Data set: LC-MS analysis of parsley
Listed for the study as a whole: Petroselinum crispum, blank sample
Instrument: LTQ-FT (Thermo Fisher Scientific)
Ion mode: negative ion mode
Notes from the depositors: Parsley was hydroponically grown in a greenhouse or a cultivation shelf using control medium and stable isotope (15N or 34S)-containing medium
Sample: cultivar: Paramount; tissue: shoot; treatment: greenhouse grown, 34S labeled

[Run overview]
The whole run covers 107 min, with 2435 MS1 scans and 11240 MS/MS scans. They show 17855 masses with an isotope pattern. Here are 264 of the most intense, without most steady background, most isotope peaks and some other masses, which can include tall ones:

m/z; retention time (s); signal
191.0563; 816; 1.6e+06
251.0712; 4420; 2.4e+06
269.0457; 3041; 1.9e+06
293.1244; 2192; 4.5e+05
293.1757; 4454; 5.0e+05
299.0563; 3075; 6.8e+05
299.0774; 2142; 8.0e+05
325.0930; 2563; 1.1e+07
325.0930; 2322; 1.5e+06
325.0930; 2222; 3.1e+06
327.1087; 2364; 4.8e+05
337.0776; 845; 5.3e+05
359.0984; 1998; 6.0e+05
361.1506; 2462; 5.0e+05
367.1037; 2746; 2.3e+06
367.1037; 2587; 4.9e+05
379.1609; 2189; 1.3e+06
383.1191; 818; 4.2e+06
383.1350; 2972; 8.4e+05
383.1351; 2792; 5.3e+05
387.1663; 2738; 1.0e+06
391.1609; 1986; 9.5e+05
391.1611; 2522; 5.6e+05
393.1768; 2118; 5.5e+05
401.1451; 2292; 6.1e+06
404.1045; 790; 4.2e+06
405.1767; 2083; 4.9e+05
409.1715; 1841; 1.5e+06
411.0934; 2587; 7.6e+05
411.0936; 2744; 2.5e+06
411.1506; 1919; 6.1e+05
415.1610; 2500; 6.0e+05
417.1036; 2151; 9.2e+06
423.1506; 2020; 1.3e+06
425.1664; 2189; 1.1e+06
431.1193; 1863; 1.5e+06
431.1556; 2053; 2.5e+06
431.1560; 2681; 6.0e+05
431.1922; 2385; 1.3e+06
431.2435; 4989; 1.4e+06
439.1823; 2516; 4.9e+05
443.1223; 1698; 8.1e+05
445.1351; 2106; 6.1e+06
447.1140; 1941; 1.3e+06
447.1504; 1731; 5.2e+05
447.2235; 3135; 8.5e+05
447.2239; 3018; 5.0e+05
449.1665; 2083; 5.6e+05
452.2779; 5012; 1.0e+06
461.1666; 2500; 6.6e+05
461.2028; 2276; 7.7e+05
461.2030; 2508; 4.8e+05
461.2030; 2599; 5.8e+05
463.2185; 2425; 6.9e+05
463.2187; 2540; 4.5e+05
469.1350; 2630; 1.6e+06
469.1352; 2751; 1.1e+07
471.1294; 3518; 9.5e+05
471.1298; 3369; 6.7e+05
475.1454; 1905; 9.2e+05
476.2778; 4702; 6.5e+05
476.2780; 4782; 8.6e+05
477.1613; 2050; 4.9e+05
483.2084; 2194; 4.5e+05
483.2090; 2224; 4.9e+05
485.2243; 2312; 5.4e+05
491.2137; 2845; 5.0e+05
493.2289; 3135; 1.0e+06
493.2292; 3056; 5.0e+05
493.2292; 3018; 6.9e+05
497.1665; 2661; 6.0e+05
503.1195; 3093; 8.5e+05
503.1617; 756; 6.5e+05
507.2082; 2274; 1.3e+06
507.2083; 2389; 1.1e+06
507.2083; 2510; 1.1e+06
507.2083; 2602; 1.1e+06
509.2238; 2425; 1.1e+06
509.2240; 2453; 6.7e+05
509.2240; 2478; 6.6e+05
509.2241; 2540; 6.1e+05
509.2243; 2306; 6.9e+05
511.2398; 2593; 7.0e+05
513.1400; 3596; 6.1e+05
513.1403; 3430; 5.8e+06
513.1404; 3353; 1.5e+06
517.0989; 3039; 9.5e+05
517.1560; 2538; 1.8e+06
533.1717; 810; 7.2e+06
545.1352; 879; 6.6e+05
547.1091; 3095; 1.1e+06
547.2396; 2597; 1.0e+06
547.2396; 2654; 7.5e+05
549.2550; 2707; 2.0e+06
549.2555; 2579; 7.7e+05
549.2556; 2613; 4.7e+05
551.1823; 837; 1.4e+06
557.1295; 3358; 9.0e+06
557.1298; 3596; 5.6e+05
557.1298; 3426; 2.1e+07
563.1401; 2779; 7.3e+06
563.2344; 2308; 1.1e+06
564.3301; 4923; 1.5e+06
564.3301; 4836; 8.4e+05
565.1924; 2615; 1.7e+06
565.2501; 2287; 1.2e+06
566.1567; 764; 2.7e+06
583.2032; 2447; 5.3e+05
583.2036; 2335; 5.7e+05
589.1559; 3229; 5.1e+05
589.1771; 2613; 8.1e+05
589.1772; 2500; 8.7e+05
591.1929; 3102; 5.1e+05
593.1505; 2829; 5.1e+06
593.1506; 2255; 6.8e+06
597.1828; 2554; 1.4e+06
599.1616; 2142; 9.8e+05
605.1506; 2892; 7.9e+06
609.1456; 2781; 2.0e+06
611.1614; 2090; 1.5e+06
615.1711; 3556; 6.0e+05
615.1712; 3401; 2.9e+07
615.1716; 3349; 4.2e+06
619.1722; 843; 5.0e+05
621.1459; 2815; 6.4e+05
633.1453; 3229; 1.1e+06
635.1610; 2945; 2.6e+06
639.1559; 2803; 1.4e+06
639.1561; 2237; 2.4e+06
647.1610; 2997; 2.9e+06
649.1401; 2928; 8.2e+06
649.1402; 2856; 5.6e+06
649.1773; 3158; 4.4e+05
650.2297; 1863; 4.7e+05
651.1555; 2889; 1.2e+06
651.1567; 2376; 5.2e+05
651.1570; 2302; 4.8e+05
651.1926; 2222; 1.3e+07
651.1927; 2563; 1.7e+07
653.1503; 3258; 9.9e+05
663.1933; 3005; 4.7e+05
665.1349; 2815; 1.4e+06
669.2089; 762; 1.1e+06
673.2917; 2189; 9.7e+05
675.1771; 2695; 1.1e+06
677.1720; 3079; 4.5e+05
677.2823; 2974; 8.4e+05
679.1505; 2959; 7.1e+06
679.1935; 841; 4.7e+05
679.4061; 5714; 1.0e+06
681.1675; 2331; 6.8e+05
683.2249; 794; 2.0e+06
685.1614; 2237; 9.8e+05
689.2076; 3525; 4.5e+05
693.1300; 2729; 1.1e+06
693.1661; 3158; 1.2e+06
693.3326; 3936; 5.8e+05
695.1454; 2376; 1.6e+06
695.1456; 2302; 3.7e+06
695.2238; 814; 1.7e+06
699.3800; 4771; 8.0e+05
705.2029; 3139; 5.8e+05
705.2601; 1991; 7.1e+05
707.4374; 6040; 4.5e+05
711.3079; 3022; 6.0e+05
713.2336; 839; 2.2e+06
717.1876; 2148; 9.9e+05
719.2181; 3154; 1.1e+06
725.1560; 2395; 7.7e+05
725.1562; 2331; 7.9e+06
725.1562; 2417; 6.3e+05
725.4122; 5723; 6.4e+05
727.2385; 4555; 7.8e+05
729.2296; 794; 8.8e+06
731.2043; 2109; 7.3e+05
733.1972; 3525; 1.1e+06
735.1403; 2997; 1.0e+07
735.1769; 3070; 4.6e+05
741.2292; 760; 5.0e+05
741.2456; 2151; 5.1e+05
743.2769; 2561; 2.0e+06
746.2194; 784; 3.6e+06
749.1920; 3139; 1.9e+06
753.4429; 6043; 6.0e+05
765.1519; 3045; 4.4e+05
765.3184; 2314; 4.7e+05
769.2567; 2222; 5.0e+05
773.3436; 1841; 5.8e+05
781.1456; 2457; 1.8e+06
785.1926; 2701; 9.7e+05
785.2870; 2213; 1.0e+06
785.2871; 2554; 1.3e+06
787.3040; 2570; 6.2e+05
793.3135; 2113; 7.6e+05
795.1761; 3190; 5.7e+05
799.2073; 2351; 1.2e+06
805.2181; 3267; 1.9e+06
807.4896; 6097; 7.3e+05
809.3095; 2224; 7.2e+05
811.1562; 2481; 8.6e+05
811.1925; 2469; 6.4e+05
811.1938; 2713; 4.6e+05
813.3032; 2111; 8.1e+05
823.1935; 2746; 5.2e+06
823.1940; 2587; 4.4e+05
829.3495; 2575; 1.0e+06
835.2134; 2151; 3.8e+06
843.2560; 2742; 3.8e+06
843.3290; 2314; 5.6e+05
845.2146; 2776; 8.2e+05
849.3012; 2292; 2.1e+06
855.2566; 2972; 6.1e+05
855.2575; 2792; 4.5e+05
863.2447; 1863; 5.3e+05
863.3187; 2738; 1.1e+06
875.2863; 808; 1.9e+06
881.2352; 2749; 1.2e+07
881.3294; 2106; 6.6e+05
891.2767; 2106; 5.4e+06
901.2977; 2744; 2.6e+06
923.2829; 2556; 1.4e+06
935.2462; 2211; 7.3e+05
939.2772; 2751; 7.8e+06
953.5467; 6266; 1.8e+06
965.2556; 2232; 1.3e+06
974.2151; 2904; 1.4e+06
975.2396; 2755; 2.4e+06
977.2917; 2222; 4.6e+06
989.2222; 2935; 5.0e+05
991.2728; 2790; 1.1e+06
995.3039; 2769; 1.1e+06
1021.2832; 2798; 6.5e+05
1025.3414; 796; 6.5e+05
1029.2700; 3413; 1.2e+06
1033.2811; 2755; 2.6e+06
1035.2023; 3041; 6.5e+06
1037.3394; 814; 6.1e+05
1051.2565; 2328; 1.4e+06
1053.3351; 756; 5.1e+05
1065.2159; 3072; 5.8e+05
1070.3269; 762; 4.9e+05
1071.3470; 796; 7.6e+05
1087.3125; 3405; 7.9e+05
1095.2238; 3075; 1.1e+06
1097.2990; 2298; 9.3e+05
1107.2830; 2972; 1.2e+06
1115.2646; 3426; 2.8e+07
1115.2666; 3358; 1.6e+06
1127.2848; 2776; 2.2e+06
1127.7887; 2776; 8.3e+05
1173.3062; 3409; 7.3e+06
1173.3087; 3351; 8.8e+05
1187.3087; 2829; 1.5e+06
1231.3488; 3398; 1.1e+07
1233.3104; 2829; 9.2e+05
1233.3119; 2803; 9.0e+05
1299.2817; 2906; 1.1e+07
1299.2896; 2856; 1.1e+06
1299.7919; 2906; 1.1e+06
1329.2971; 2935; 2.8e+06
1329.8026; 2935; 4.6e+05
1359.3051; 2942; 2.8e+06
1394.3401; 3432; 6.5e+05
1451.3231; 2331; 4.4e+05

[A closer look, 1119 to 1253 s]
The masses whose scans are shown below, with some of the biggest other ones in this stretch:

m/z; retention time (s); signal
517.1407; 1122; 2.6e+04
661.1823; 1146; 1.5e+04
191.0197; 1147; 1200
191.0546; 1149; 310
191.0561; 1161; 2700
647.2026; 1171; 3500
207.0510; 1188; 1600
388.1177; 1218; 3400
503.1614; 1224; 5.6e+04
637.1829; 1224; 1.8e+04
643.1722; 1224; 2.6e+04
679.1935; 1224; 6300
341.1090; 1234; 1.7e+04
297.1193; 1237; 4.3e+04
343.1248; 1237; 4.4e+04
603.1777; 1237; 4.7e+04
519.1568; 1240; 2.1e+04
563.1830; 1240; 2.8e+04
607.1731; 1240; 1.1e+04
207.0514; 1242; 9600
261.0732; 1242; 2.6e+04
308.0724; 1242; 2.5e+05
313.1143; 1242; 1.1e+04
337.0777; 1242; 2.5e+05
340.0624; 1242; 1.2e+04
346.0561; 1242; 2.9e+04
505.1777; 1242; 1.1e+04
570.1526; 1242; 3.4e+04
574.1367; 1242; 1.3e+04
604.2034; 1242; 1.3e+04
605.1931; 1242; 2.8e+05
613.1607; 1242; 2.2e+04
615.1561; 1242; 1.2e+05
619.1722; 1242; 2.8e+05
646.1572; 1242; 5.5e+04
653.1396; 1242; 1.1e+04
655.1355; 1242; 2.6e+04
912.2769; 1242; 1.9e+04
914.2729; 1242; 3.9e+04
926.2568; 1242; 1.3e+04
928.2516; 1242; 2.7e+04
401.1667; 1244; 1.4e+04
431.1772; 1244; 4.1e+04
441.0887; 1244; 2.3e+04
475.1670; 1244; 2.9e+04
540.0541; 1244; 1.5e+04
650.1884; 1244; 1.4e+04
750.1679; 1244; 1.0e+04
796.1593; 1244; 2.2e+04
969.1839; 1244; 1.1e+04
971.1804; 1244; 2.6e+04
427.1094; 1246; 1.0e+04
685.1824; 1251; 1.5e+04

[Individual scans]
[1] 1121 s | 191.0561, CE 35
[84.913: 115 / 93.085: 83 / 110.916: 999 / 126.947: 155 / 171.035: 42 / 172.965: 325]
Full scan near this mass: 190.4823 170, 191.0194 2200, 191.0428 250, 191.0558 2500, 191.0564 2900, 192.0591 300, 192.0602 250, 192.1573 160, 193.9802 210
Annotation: Best ion formula, uncertain: C7H11O6-. A better scan would help confirm this. Some main peaks are unassigned, so the spectrum may be mixed. The spectrum may be mixed.

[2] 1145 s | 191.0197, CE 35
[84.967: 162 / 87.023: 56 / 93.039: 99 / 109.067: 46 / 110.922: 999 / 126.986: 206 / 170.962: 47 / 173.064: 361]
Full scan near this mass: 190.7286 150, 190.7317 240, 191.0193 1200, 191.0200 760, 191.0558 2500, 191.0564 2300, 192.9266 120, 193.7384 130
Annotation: Best ion formula, uncertain: C6H7O7-. A better scan would help confirm this. Some main peaks are unassigned, so the spectrum may be mixed. The spectrum may be mixed.

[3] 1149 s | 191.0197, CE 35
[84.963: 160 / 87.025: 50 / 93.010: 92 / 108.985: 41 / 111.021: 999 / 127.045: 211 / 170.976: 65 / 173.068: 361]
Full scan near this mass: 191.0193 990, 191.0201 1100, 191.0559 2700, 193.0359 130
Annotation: Best ion formula, uncertain: C6H7O7-. A better scan would help confirm this. Some main peaks are unassigned, so the spectrum may be mixed. The spectrum may be mixed.

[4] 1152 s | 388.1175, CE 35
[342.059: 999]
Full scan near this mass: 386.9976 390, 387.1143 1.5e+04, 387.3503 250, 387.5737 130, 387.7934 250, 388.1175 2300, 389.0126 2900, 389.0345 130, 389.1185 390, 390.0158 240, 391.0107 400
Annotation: Best ion formula, uncertain: C13H23O13-. What was isolated is the M+1 isotope of that ion.

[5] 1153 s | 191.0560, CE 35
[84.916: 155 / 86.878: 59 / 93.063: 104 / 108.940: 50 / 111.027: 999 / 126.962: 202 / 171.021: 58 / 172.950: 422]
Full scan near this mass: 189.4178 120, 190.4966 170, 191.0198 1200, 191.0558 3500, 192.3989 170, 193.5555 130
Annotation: Best ion formula, uncertain: C7H11O6-. Some main peaks are unassigned, so the spectrum may be mixed.

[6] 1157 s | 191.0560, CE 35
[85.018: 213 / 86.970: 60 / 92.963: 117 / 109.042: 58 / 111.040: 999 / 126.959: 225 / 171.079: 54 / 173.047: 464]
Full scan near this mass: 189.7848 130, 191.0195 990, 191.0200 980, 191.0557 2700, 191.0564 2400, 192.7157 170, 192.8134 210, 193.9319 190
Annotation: Likely formula C7H12O6 ([M-H]-, ion C7H11O6-). Some main peaks are unassigned, so the spectrum may be mixed. The spectrum may be mixed.

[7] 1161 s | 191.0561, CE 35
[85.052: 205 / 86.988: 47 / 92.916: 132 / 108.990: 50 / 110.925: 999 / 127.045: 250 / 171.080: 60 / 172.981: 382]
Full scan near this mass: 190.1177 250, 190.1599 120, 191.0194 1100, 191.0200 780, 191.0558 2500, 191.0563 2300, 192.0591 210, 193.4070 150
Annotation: Best ion formula, uncertain: C7H11O6-. Some main peaks are unassigned, so the spectrum may be mixed. The spectrum may be mixed.

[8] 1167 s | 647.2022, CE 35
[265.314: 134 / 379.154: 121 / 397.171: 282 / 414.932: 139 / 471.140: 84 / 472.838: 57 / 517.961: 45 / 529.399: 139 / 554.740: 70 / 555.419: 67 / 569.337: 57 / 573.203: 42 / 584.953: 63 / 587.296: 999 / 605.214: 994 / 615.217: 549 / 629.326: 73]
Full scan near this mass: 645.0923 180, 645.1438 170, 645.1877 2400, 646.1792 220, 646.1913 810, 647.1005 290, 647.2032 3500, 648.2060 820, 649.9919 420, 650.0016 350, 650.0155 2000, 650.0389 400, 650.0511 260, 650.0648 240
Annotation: Best ion formula, uncertain: C24H39O20-. Some main peaks are unassigned, so the spectrum may be mixed.

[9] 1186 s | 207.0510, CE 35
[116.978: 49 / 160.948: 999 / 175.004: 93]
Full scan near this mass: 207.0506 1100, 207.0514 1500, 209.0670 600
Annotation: Best ion formula, uncertain: C7H11O7-. Some main peaks are unassigned, so the spectrum may be mixed.

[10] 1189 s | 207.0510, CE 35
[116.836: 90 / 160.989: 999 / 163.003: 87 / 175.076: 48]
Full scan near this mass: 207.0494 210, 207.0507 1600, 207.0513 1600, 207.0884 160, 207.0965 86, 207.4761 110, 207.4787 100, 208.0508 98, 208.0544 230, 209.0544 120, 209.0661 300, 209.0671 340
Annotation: Best ion formula, uncertain: C7H11O7-. This ion alone may not settle the call. Some main peaks are unassigned, so the spectrum may be mixed. The spectrum may be mixed.

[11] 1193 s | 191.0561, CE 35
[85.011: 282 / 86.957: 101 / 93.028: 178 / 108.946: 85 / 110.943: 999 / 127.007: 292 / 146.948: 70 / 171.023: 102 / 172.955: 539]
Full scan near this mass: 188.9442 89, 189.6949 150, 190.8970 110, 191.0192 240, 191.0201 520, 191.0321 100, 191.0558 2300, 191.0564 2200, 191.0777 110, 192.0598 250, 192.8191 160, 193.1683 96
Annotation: Best ion formula, uncertain: C7H11O6-. Some main peaks are unassigned, so the spectrum may be mixed. The spectrum may be mixed.

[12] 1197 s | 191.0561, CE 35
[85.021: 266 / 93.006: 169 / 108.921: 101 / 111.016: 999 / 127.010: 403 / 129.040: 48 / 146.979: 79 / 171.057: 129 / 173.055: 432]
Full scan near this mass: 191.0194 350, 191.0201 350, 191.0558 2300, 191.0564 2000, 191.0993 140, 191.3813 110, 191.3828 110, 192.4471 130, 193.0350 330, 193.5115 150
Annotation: Best ion formula, uncertain: C7H11O6-. A better scan would help confirm this. Some main peaks are unassigned, so the spectrum may be mixed. The spectrum may be mixed.

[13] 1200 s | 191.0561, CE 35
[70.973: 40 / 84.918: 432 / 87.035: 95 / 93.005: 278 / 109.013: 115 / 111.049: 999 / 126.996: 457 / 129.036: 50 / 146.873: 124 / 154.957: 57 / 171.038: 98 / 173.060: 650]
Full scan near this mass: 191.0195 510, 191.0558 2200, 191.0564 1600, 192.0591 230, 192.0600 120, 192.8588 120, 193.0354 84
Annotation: Best ion formula, uncertain: C7H11O6-. A better scan would help confirm this. Some main peaks are unassigned, so the spectrum may be mixed. The spectrum may be mixed.

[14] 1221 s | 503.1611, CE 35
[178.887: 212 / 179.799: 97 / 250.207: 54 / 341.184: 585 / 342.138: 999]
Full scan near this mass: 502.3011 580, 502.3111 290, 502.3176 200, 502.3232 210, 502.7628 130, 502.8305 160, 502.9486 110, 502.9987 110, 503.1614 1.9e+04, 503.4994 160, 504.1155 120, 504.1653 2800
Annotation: Best ion formula, uncertain: C18H31O16-. This ion alone may not settle the call.

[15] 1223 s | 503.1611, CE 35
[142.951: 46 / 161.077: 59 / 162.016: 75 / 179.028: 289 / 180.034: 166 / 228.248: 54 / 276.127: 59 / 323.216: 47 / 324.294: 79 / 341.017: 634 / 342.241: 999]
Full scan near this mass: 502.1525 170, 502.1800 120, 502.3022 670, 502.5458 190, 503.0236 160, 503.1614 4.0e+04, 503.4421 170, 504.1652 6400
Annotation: Best ion formula, uncertain: C18H31O16-. This ion alone may not settle the call. Some main peaks are unassigned, so the spectrum may be mixed.

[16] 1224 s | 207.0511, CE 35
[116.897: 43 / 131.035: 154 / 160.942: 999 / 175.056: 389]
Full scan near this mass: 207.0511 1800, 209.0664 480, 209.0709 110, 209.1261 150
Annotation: Best ion formula, uncertain: C7H11O7-. A better scan would help confirm this. Some main peaks are unassigned, so the spectrum may be mixed.

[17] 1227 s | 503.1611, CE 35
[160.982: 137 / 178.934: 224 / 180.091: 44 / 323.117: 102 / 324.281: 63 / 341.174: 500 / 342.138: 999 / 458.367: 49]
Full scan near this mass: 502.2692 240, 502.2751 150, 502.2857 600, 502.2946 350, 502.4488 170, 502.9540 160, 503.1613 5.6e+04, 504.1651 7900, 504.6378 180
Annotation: Best ion formula, uncertain: C18H31O16-. This ion alone may not settle the call.

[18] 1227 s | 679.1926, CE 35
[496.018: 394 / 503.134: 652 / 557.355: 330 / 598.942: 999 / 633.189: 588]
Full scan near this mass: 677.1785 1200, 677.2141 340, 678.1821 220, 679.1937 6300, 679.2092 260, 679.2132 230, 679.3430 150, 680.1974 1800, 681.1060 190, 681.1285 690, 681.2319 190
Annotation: Best ion formula, uncertain: C24H39O22-.

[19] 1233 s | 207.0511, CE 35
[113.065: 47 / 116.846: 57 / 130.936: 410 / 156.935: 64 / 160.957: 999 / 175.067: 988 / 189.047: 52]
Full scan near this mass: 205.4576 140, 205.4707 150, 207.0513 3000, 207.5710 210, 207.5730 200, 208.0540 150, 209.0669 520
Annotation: Best ion formula, uncertain: C7H11O7-. A better scan would help confirm this. Some main peaks are unassigned, so the spectrum may be mixed.

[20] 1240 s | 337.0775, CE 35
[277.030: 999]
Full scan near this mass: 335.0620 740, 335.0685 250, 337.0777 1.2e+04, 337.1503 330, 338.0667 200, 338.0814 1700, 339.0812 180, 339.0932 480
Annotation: Composition C12H17O11-; not identified further. A better scan would help confirm this. Some main peaks are unassigned, so the spectrum may be mixed.

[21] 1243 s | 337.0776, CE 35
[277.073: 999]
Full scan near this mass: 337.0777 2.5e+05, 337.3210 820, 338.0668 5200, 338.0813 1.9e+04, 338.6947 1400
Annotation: Best ion formula, uncertain: C12H17O11-. A better scan would help confirm this. Some main peaks are unassigned, so the spectrum may be mixed.

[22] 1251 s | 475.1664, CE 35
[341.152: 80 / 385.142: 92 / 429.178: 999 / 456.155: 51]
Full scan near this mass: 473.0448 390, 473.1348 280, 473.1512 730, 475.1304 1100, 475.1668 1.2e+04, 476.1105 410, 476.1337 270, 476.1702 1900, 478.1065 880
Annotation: Candidate ion formulas, none certain: C28H25F2N2OS- 0.48.

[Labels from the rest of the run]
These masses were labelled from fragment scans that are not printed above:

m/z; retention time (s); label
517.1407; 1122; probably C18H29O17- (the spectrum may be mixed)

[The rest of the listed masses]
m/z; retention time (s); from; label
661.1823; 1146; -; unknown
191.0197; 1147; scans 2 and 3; tentatively C6H7O7- (the spectrum may be mixed)
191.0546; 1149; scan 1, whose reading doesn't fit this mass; unknown
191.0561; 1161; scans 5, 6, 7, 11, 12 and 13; probably C7H12O6 [M-H]- (the spectrum may be mixed)
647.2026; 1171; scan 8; tentatively C24H39O20- (the spectrum may be mixed)
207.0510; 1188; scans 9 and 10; tentatively C7H11O7- (the spectrum may be mixed)
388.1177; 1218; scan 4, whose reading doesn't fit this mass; unknown
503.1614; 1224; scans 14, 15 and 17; tentatively C18H31O16-
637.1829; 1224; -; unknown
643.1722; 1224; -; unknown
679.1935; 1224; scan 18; tentatively C24H39O22-
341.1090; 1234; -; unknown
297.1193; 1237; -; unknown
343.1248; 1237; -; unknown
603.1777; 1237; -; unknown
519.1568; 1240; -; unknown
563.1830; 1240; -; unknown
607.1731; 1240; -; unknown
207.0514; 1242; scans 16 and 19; tentatively C7H11O7- (the spectrum may be mixed)
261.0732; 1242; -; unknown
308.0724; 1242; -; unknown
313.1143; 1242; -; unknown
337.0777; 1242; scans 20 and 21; probably C12H17O11- (the spectrum may be mixed)
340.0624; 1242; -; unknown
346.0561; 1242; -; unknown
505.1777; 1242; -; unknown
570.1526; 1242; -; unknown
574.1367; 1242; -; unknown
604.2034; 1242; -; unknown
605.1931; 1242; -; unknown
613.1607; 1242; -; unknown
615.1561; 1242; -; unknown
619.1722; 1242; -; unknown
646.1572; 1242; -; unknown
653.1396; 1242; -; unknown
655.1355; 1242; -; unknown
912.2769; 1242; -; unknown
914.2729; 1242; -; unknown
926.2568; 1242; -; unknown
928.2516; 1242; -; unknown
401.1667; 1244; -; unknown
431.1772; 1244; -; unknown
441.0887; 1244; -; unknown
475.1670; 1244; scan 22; unknown
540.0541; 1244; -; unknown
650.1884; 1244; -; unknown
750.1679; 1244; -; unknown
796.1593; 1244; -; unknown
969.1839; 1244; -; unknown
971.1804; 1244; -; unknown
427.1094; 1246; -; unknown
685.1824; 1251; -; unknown